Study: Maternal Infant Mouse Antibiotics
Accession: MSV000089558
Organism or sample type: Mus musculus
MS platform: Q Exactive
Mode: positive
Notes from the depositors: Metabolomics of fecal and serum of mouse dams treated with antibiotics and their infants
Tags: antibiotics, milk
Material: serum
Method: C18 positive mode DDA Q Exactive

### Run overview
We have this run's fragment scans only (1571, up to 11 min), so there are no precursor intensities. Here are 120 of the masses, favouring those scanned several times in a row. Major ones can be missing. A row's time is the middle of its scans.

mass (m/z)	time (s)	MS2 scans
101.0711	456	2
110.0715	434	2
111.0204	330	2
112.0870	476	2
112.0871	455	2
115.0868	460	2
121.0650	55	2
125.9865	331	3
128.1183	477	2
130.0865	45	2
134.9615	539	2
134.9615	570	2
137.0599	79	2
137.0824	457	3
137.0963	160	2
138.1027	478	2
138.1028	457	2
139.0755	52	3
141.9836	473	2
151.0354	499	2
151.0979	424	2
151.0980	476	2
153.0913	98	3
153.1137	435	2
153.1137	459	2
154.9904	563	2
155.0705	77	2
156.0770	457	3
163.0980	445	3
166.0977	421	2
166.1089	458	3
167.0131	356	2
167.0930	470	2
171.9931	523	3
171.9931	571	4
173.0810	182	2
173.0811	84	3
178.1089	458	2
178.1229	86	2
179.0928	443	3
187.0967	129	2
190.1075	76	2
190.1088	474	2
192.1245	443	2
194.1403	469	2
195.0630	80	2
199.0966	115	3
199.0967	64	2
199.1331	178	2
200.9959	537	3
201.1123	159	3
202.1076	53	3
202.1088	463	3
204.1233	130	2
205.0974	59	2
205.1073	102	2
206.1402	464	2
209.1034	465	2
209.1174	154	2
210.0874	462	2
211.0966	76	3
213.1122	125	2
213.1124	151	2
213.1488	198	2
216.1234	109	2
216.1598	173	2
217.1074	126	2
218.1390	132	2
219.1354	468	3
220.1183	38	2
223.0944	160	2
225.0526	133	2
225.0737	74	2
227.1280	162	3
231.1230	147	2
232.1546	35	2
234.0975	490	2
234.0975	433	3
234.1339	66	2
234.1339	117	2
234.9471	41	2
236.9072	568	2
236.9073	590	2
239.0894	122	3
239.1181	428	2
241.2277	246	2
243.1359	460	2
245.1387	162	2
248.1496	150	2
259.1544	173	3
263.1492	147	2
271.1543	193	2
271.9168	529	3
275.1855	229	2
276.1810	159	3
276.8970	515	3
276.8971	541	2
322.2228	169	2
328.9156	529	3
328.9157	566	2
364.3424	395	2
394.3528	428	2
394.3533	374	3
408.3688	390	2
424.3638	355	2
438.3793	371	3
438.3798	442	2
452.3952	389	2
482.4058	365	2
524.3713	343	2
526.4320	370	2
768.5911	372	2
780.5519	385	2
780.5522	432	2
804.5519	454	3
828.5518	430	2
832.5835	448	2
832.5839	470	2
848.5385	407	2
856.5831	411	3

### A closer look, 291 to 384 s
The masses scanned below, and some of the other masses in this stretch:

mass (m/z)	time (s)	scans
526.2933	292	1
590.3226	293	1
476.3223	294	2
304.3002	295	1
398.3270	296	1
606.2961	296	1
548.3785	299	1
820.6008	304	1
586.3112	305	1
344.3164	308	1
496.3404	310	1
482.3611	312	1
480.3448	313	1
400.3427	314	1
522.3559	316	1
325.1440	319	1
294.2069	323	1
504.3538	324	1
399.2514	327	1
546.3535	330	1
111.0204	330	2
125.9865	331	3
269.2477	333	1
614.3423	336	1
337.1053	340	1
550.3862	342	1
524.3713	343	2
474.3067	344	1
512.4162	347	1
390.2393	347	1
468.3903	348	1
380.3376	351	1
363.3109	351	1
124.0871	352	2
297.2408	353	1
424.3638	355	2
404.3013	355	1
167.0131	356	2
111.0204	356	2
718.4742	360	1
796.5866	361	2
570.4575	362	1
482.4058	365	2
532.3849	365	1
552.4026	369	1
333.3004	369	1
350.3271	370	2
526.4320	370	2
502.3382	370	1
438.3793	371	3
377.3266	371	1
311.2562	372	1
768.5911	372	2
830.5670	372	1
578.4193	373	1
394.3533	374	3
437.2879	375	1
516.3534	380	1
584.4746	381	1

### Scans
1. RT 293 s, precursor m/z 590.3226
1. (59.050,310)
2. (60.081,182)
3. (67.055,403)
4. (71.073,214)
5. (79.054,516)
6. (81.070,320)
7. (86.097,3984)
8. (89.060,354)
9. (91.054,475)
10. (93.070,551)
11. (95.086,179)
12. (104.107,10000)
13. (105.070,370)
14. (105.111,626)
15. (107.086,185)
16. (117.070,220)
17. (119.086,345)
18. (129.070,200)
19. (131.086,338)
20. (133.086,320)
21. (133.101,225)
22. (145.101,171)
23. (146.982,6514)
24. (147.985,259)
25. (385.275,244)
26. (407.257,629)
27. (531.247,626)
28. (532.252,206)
Tentatively the lipid LPC 22:6 (C30H50NO7P, [M+Na]+).
Assigned peaks:
  146.982 C2H5NaO4P+
  104.107 C5H14NO+
  93.070 C7H9+
  91.054 C7H7+
  86.097 C5H12N+
  79.054 C6H7+
  67.055 C5H7+

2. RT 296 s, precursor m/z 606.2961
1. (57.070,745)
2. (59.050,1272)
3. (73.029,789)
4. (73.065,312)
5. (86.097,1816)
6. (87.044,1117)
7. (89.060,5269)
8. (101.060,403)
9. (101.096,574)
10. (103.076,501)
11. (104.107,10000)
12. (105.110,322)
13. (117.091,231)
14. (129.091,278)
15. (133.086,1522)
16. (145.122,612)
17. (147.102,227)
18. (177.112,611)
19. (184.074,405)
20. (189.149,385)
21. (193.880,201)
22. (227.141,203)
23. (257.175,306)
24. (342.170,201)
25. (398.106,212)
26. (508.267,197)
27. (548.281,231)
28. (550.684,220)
Appears at about the same time as scan 1, and the two masses fit one molecule, C30H50NO7P, as [M+Na]+ there and [M+K]+ here. So this ion is probably C30H50KNO7P+.
Assigned peaks:
  145.122 C8H17O2+
  104.107 C5H14NO+
  103.076 C5H11O2+
  101.096 C6H13O+
  101.060 C5H9O2+
  87.044 C4H7O2+
  86.097 C5H12N+
  73.029 C3H5O2+
  59.050 C3H7O+
  57.070 C4H9+

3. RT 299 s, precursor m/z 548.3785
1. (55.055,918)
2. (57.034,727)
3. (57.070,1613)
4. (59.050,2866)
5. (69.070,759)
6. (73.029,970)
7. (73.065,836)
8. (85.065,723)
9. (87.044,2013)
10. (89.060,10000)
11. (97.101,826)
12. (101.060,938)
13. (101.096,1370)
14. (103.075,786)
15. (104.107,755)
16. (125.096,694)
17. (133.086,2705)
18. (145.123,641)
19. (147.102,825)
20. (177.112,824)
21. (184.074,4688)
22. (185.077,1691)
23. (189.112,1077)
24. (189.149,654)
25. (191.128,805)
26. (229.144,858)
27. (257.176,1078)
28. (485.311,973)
Fragments with one fitting formula: 147.102 C7H15O3+, 145.123 C8H17O2+, 133.086 C6H13O3+, 125.096 C8H13O+, 104.107 C5H14NO+, 103.075 C5H11O2+, 101.096 C6H13O+, 101.060 C5H9O2+, 97.101 C7H13+, 89.060 C4H9O2+, 87.044 C4H7O2+, 85.065 C5H9O+, 73.065 C4H9O+, 73.029 C3H5O2+, 69.070 C5H9+.

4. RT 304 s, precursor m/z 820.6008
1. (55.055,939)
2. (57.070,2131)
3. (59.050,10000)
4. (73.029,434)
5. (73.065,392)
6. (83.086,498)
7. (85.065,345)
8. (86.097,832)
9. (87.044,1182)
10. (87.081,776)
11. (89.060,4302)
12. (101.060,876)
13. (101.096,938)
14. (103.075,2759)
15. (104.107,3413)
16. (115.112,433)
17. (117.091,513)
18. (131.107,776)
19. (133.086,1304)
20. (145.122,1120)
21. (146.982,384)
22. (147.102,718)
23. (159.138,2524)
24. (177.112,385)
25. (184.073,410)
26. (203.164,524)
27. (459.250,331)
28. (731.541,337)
Best ion formula, uncertain: C40H86NO15+.
Assigned peaks:
  203.164 C11H23O3+
  159.138 C9H19O2+
  147.102 C7H15O3+
  145.122 C8H17O2+
  133.086 C6H13O3+
  131.107 C7H15O2+
  117.091 C6H13O2+
  115.112 C7H15O+
  103.075 C5H11O2+
  101.096 C6H13O+
  101.060 C5H9O2+
  89.060 C4H9O2+
  87.081 C5H11O+
  87.044 C4H7O2+
  83.086 C6H11+
  73.029 C3H5O2+
  59.050 C3H7O+
  57.070 C4H9+
  55.055 C4H7+

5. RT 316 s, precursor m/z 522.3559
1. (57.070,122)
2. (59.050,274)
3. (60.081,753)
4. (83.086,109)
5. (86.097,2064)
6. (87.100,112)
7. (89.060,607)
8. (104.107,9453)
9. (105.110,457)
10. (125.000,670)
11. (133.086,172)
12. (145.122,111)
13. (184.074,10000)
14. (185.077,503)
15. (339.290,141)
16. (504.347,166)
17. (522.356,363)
lysophosphatidylcholine; LPC 18:1; C26H52NO7P; [M+H]+. The chain is known only by its carbons and double bonds.
Assigned peaks:
  522.356 C26H53NO7P+ (precursor)
  184.074 C5H15NO4P+
  125.000 C2H6O4P+
  104.107 C5H14NO+
  86.097 C5H12N+
  60.081 C3H10N+

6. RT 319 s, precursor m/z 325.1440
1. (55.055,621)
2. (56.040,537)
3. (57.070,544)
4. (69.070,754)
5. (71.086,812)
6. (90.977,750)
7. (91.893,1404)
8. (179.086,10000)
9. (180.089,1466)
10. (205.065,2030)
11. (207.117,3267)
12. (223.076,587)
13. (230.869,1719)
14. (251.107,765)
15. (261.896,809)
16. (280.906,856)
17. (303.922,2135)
Ion C20H21O4+, likely [M+H]+ of C20H20O4; structure open.
Assigned peaks:
  251.107 C17H15O2+
  223.076 C15H11O2+
  207.117 C16H15+
  205.065 C15H9O+
  179.086 C14H11+
  71.086 C5H11+
  69.070 C5H9+
  57.070 C4H9+
  55.055 C4H7+
Ranked candidates for C20H20O4 [M+H]+:
  CCOC(=O)C1(C(=O)OCC)Cc2ccccc2-c2ccccc21 (in silico) (13%)
  ethyl 9-(2-ethoxy-2-oxoethyl)fluorene-9-carboxylate, CCOC(=O)CC1(C(=O)OCC)c2ccccc2-c2ccccc21 (3%)
  diethyl 9,10-dihydrophenanthrene-2,7-dicarboxylate, CCOC(=O)c1ccc2c(c1)CCc1cc(C(=O)OCC)ccc1-2 (3%)
  CCOC(=O)C1c2ccccc2-c2ccccc2C1C(=O)OCC (in silico) (3%)
  none of these (78%)

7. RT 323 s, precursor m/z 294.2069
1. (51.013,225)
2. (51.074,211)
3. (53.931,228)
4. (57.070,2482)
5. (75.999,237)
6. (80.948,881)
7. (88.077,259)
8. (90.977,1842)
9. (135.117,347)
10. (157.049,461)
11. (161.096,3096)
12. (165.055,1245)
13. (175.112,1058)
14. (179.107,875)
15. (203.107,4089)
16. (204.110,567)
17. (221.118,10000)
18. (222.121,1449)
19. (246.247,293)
The ion is C17H28NO3+.
Assigned peaks:
  221.118 C13H17O3+
  179.107 C11H15O2+
  175.112 C12H15O+
  165.055 C9H9O3+
  161.096 C11H13O+
  57.070 C4H9+

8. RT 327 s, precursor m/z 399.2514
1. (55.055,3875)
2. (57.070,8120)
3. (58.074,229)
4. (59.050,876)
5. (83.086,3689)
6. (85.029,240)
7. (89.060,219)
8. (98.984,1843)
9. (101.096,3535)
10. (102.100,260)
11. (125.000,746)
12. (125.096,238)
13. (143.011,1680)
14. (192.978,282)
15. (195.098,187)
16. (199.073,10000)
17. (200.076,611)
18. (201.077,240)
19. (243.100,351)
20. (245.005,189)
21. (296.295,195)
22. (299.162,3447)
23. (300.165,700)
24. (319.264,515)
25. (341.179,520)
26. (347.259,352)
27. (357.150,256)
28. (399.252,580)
[M+H]+ of C18H39O7P: Tri(butoxyethyl)phosphate, CCCCOCCOP(=O)(OCCOCCCC)OCCOCCCC. Likely class: Organic phosphoric acids and derivatives.
Assigned peaks:
  399.252 C18H40O7P+ (precursor)
  299.162 C12H28O6P+
  199.073 C6H16O5P+
  143.011 C2H8O5P+
  125.000 C2H6O4P+
  101.096 C6H13O+
  98.984 H4O4P+
  83.086 C6H11+
  59.050 C3H7O+
  57.070 C4H9+
  55.055 C4H7+
Ranked candidates for C18H39O7P [M+H]+:
  Tri(butoxyethyl)phosphate, CCCCOCCOP(=O)(OCCOCCCC)OCCOCCCC (96%)
  none of these (4%)

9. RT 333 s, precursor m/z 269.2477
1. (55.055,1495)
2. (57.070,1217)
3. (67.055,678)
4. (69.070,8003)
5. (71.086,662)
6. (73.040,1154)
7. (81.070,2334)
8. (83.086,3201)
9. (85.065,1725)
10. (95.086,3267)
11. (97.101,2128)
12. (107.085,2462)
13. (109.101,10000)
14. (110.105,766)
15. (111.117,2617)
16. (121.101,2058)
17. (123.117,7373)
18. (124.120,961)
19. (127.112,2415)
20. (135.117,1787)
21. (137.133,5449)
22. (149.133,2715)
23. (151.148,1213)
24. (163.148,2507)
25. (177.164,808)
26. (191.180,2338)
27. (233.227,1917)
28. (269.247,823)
Ion C17H33O2+, likely [M+H]+ of C17H32O2; structure open.
Assigned peaks:
  269.247 C17H33O2+ (precursor)
  233.227 C17H29+
  191.180 C14H23+
  151.148 C11H19+
  137.133 C10H17+
  135.117 C10H15+
  127.112 C8H15O+
  123.117 C9H15+
  121.101 C9H13+
  111.117 C8H15+
  109.101 C8H13+
  107.085 C8H11+
  97.101 C7H13+
  95.086 C7H11+
  85.065 C5H9O+
  83.086 C6H11+
  81.070 C6H9+
  71.086 C5H11+
  69.070 C5H9+
  67.055 C5H7+
  57.070 C4H9+
  55.055 C4H7+
Ranked candidates for C17H32O2 [M+H]+:
  CC(O)CC1C(C)(O)CCC2C(C)(C)CCCC21C (16%)
  none of these (84%)

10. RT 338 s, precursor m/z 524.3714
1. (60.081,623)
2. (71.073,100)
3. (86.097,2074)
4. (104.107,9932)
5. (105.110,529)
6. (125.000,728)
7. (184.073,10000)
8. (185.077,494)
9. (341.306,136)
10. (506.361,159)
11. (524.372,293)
lysophosphatidylcholine; LPC 18:0; C26H54NO7P; [M+H]+.
Assigned peaks:
  524.372 C26H55NO7P+ (precursor)
  184.073 C5H15NO4P+
  125.000 C2H6O4P+
  104.107 C5H14NO+
  86.097 C5H12N+
  60.081 C3H10N+

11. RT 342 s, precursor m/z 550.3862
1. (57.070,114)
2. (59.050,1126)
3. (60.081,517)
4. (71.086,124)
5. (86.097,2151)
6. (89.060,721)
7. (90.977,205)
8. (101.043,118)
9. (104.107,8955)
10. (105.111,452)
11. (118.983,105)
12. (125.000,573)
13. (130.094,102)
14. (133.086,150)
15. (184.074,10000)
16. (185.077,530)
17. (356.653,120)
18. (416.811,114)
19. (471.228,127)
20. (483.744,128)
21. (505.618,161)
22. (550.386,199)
lysophosphatidylcholine; LPC 20:1; C28H56NO7P; [M+H]+. The chain is known only by its carbons and double bonds.
Assigned peaks:
  550.386 C28H57NO7P+ (precursor)
  184.074 C5H15NO4P+
  125.000 C2H6O4P+
  104.107 C5H14NO+
  86.097 C5H12N+
  60.081 C3H10N+
  59.050 C3H7O+

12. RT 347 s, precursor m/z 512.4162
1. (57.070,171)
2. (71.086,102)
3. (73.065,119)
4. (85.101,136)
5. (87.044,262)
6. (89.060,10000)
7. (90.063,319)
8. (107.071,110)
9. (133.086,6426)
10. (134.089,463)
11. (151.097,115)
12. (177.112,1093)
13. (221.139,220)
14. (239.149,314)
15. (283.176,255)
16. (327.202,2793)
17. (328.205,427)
Ion C26H58NO8+, likely [M+NH4]+ of C26H54O8; structure open. Likely class: Organooxygen compounds.
Assigned peaks:
  327.202 C14H31O8+
  177.112 C8H17O4+
  133.086 C6H13O3+
  89.060 C4H9O2+

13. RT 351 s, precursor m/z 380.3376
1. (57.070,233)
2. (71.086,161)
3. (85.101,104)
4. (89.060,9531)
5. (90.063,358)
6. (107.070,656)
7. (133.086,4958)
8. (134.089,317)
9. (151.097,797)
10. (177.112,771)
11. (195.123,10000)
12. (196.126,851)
[M+NH4]+ of C20H42O5; a weak lead is 3,6,9,12-Tetraoxatetracosan-1-ol, CCCCCCCCCCCCOCCOCCOCCOCCO or something close to it. Likely class: Organooxygen compounds.
Assigned peaks:
  195.123 C8H19O5+
  151.097 C6H15O4+
  107.070 C4H11O3+

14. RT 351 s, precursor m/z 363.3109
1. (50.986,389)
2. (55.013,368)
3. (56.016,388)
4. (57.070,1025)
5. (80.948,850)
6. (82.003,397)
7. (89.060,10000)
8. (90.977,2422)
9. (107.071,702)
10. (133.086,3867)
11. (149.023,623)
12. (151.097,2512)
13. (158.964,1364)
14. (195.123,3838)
Elutes with scan 13, and together they fit one molecule, C20H42O5, as [M+NH4]+ there and [M+H]+ here. That would make the ion C20H43O5+.
Assigned peaks:
  195.123 C8H19O5+
  151.097 C6H15O4+
  107.071 C4H11O3+
  57.070 C4H9+

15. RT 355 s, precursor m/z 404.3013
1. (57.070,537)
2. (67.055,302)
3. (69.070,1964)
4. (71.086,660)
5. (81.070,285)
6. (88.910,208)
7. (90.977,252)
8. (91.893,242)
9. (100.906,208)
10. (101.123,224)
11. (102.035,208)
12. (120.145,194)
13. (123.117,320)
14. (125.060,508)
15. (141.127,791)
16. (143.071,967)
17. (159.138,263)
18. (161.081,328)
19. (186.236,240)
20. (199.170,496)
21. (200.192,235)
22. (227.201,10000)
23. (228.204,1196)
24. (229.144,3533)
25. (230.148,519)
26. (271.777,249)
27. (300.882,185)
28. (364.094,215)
Best ion formula, uncertain: C21H42NO6+.
Assigned peaks:
  229.144 C12H21O4+
  227.201 C14H27O2+
  199.170 C12H23O2+
  143.071 C7H11O3+
  141.127 C9H17O+
  125.060 C7H9O2+
  71.086 C5H11+
  69.070 C5H9+
  57.070 C4H9+

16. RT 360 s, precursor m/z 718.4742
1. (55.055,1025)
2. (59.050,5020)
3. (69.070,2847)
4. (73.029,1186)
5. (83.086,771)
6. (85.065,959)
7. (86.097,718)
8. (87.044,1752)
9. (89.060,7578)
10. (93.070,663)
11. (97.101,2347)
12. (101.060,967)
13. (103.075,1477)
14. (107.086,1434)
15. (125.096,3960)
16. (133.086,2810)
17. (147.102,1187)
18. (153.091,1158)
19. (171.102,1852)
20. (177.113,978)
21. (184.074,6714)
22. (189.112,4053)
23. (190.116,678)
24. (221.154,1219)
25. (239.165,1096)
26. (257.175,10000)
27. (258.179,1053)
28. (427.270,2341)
Fragments with one fitting formula: 171.102 C9H15O3+, 147.102 C7H15O3+, 133.086 C6H13O3+, 125.096 C8H13O+, 107.086 C8H11+, 103.075 C5H11O2+, 101.060 C5H9O2+, 97.101 C7H13+, 93.070 C7H9+, 89.060 C4H9O2+, 87.044 C4H7O2+, 86.097 C5H12N+, 85.065 C5H9O+, 83.086 C6H11+, 73.029 C3H5O2+, 69.070 C5H9+, 59.050 C3H7O+.

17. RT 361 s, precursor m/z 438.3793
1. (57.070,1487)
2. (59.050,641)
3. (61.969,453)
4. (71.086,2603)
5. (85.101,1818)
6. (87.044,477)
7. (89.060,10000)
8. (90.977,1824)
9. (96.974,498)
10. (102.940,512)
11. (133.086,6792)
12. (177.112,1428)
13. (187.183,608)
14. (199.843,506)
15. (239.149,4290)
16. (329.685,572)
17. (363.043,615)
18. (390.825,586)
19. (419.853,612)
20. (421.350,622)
Ion C23H52NO6+, likely [M+NH4]+ of C23H48O6; structure open. Likely class: Organooxygen compounds.
Assigned peaks:
  239.149 C10H23O6+
  87.044 C4H7O2+
  85.101 C6H13+
  71.086 C5H11+
  59.050 C3H7O+
  57.070 C4H9+

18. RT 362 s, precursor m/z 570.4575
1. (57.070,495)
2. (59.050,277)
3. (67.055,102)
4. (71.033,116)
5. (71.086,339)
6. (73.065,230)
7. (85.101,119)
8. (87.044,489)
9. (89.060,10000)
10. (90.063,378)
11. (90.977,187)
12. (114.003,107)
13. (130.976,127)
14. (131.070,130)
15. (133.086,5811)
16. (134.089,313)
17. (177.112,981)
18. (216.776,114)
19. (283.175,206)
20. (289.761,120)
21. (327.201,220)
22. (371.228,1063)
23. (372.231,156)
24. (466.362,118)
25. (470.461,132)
Ion C29H64NO9+, likely [M+NH4]+ of C29H60O9; structure open. Likely class: Organooxygen compounds.
Assigned peaks:
  371.228 C16H35O9+
  177.112 C8H17O4+
  133.086 C6H13O3+
  89.060 C4H9O2+
  87.044 C4H7O2+
  57.070 C4H9+
Ranked candidates for C29H60O9 [M+NH4]+:
  CCCCCCCCCCCC(C)OCCOCCOCCOCCOCCOCCOCCOCCO (26%)
  CCCCCCCCCCCCCOCCOCCOCCOCCOCCOCCOCCOCCO (14%)
  CCCCCCCCCCC(CC)OCCOCCOCCOCCOCCOCCOCCOCCO (in silico) (4%)
  CCCCCCC(CCCCCC)OCCOCCOCCOCCOCCOCCOCCOCCO (in silico) (3%)
  none of these (53%)

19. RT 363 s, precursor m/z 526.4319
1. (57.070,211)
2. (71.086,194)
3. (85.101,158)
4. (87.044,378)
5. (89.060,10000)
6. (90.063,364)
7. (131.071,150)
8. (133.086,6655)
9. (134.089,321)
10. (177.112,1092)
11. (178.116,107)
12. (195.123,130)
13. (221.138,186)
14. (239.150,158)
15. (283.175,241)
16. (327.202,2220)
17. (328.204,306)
Ion C27H60NO8+, likely [M+NH4]+ of C27H56O8; structure open. Likely class: Organooxygen compounds.
Assigned peaks:
  327.202 C14H31O8+
Ranked candidates for C27H56O8 [M+NH4]+:
  CCCCCCCCCCCCCOCCOCCOCCOCCOCCOCCOCCO (19%)
  CCCCCCCCCCCC(C)OCCOCCOCCOCCOCCOCCOCCO (in silico) (10%)
  none of these (71%)

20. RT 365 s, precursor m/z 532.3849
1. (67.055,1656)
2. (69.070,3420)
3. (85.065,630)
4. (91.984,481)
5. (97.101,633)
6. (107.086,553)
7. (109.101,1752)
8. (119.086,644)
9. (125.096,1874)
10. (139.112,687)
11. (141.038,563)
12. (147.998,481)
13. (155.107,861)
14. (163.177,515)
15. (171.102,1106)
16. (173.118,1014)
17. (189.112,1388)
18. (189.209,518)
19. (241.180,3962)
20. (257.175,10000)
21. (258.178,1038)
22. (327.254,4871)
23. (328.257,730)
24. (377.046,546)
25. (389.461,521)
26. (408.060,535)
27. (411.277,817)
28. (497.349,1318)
Best ion formula, uncertain: C28H54NO8+.
Assigned peaks:
  497.349 C28H49O7+
  327.254 C19H35O4+
  257.175 C14H25O4+
  241.180 C14H25O3+
  189.112 C9H17O4+
  173.118 C9H17O3+
  171.102 C9H15O3+
  155.107 C9H15O2+
  139.112 C9H15O+
  125.096 C8H13O+
  119.086 C9H11+
  109.101 C8H13+
  107.086 C8H11+
  97.101 C7H13+
  85.065 C5H9O+
  69.070 C5H9+
  67.055 C5H7+

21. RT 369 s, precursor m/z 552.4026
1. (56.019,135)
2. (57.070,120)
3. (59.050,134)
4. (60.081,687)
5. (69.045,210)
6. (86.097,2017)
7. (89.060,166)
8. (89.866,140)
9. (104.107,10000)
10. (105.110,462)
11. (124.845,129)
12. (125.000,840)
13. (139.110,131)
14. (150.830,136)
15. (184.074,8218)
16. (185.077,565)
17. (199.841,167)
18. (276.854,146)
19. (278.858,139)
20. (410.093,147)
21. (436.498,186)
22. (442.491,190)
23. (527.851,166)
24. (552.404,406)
Lipid: LPC 20:0 (C28H58NO7P, [M+H]+).
Assigned peaks:
  552.404 C28H59NO7P+ (precursor)
  184.074 C5H15NO4P+
  125.000 C2H6O4P+
  104.107 C5H14NO+
  86.097 C5H12N+
  60.081 C3H10N+

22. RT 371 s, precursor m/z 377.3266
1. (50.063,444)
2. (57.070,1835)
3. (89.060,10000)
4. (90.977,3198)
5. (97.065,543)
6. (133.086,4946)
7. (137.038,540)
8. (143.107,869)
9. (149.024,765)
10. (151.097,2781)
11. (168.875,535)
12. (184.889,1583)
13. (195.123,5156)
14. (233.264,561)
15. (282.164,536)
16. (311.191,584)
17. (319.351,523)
Ion C21H45O5+, likely [M+H]+ of C21H44O5; structure open. Likely class: Organooxygen compounds.
Assigned peaks:
  195.123 C8H19O5+
  151.097 C6H15O4+
  143.107 C8H15O2+
  97.065 C6H9O+
  57.070 C4H9+
Ranked candidates for C21H44O5 [M+H]+:
  2-[2-[2-(2-tridecoxyethoxy)ethoxy]ethoxy]ethanol, CCCCCCCCCCCCCOCCOCCOCCOCCO (46%)
  2-[2-[2-[2-(11-methyldodecoxy)ethoxy]ethoxy]ethoxy]ethanol, CC(C)CCCCCCCCCCOCCOCCOCCOCCO (3%)
  none of these (51%)

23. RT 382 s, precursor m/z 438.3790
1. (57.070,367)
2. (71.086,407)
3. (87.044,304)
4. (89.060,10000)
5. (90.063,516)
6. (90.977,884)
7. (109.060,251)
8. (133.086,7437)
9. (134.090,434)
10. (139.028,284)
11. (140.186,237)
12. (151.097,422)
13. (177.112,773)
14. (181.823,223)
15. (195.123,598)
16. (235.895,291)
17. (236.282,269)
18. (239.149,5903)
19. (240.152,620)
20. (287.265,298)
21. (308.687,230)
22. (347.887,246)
Ion C23H52NO6+, likely [M+NH4]+ of C23H48O6; structure open. Likely class: Organooxygen compounds.
Assigned peaks:
  239.149 C10H23O6+
  195.123 C8H19O5+
  151.097 C6H15O4+
  71.086 C5H11+
Ranked candidates for C23H48O6 [M+NH4]+:
  2-[2-[2-[2-(2-tridecoxyethoxy)ethoxy]ethoxy]ethoxy]ethanol, CCCCCCCCCCCCCOCCOCCOCCOCCOCCO (13%)
  CCCCCCCCCCCC(C)OCCOCCOCCOCCOCCO (in silico) (8%)
  CCCCCCCC(CCCCC)OCCOCCOCCOCCOCCO (3%)
  none of these (76%)

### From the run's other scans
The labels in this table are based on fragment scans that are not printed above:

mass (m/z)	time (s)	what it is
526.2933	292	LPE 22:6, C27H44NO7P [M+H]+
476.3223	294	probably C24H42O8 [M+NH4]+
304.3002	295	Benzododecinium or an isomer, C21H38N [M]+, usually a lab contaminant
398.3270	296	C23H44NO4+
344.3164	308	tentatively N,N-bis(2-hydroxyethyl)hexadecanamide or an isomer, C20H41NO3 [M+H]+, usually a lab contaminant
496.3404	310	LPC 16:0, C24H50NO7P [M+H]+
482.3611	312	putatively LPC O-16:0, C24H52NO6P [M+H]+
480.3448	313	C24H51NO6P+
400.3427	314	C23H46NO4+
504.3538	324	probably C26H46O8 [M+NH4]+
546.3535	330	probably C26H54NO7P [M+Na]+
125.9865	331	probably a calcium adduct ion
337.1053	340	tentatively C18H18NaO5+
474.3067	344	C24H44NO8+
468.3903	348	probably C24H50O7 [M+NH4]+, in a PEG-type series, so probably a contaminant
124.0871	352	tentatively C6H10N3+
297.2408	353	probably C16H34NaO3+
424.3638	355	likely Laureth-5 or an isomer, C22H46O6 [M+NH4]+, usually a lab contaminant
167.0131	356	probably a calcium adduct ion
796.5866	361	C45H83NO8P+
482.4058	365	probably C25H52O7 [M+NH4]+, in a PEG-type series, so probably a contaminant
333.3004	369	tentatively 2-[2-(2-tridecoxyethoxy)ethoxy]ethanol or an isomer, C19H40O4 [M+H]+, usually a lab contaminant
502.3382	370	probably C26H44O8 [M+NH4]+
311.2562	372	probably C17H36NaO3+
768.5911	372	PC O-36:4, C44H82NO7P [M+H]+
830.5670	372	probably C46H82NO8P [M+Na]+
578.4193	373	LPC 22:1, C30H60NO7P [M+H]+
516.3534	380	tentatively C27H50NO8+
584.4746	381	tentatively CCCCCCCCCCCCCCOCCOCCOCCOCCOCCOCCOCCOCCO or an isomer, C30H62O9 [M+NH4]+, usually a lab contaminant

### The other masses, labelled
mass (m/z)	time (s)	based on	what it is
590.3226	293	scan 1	tentatively LPC 22:6, C30H50NO7P [M+Na]+
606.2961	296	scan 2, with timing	probably [M+K]+ of the molecule that gives 590.3226 (tentatively LPC 22:6)
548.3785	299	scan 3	unknown
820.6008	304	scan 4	tentatively C40H86NO15+
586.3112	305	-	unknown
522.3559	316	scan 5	LPC 18:1, C26H52NO7P [M+H]+
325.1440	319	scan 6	probably C20H20O4 [M+H]+
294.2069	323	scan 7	C17H28NO3+
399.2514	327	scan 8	Tri(butoxyethyl)phosphate, C18H39O7P [M+H]+, usually a lab contaminant
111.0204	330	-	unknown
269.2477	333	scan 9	probably C17H32O2 [M+H]+
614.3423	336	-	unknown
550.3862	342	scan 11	LPC 20:1, C28H56NO7P [M+H]+
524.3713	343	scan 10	LPC 18:0, C26H54NO7P [M+H]+
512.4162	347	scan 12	probably C26H54O8 [M+NH4]+, in a PEG-type series, so probably a contaminant
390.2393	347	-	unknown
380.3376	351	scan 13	tentatively 3,6,9,12-Tetraoxatetracosan-1-ol or an isomer, C20H42O5 [M+NH4]+, usually a lab contaminant
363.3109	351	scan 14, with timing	probably [M+H]+ of the molecule that gives 380.3376 (tentatively 3,6,9,12-Tetraoxatetracosan-1-ol or an isomer), usually a lab contaminant
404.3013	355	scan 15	tentatively C21H42NO6+
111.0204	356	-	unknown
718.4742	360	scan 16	unknown
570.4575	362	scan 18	probably C29H60O9 [M+NH4]+, in a PEG-type series, so probably a contaminant
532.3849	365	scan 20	tentatively C28H54NO8+
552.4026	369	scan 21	LPC 20:0, C28H58NO7P [M+H]+
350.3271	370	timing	probably [M+NH4]+ of the molecule that gives 333.3004 (tentatively 2-[2-(2-tridecoxyethoxy)ethoxy]ethanol or an isomer), usually a lab contaminant
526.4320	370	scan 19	probably C27H56O8 [M+NH4]+, in a PEG-type series, so probably a contaminant
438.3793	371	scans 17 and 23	probably C23H48O6 [M+NH4]+, in a PEG-type series, so probably a contaminant
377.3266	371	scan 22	probably C21H44O5 [M+H]+
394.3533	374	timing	probably [M+NH4]+ of the molecule that gives 377.3266 (C21H44O5)
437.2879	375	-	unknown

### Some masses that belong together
- At 293 s, 2 masses probably come from one molecule, tentatively LPC 22:6 (C30H50NO7P): 590.3226 [M+Na]+ and 606.2961 [M+K]+.
- At 351 s, 2 masses probably come from one molecule, tentatively 3,6,9,12-Tetraoxatetracosan-1-ol or an isomer (C20H42O5), usually a lab contaminant: 380.3376 [M+NH4]+ and 363.3109 [M+H]+.
- At 369 s, 2 masses probably come from one molecule, tentatively 2-[2-(2-tridecoxyethoxy)ethoxy]ethanol or an isomer (C19H40O4), usually a lab contaminant: 333.3004 [M+H]+ and 350.3271 [M+NH4]+.
- At 371 s, 2 masses probably come from one molecule, C21H44O5: 377.3266 [M+H]+ and 394.3533 [M+NH4]+.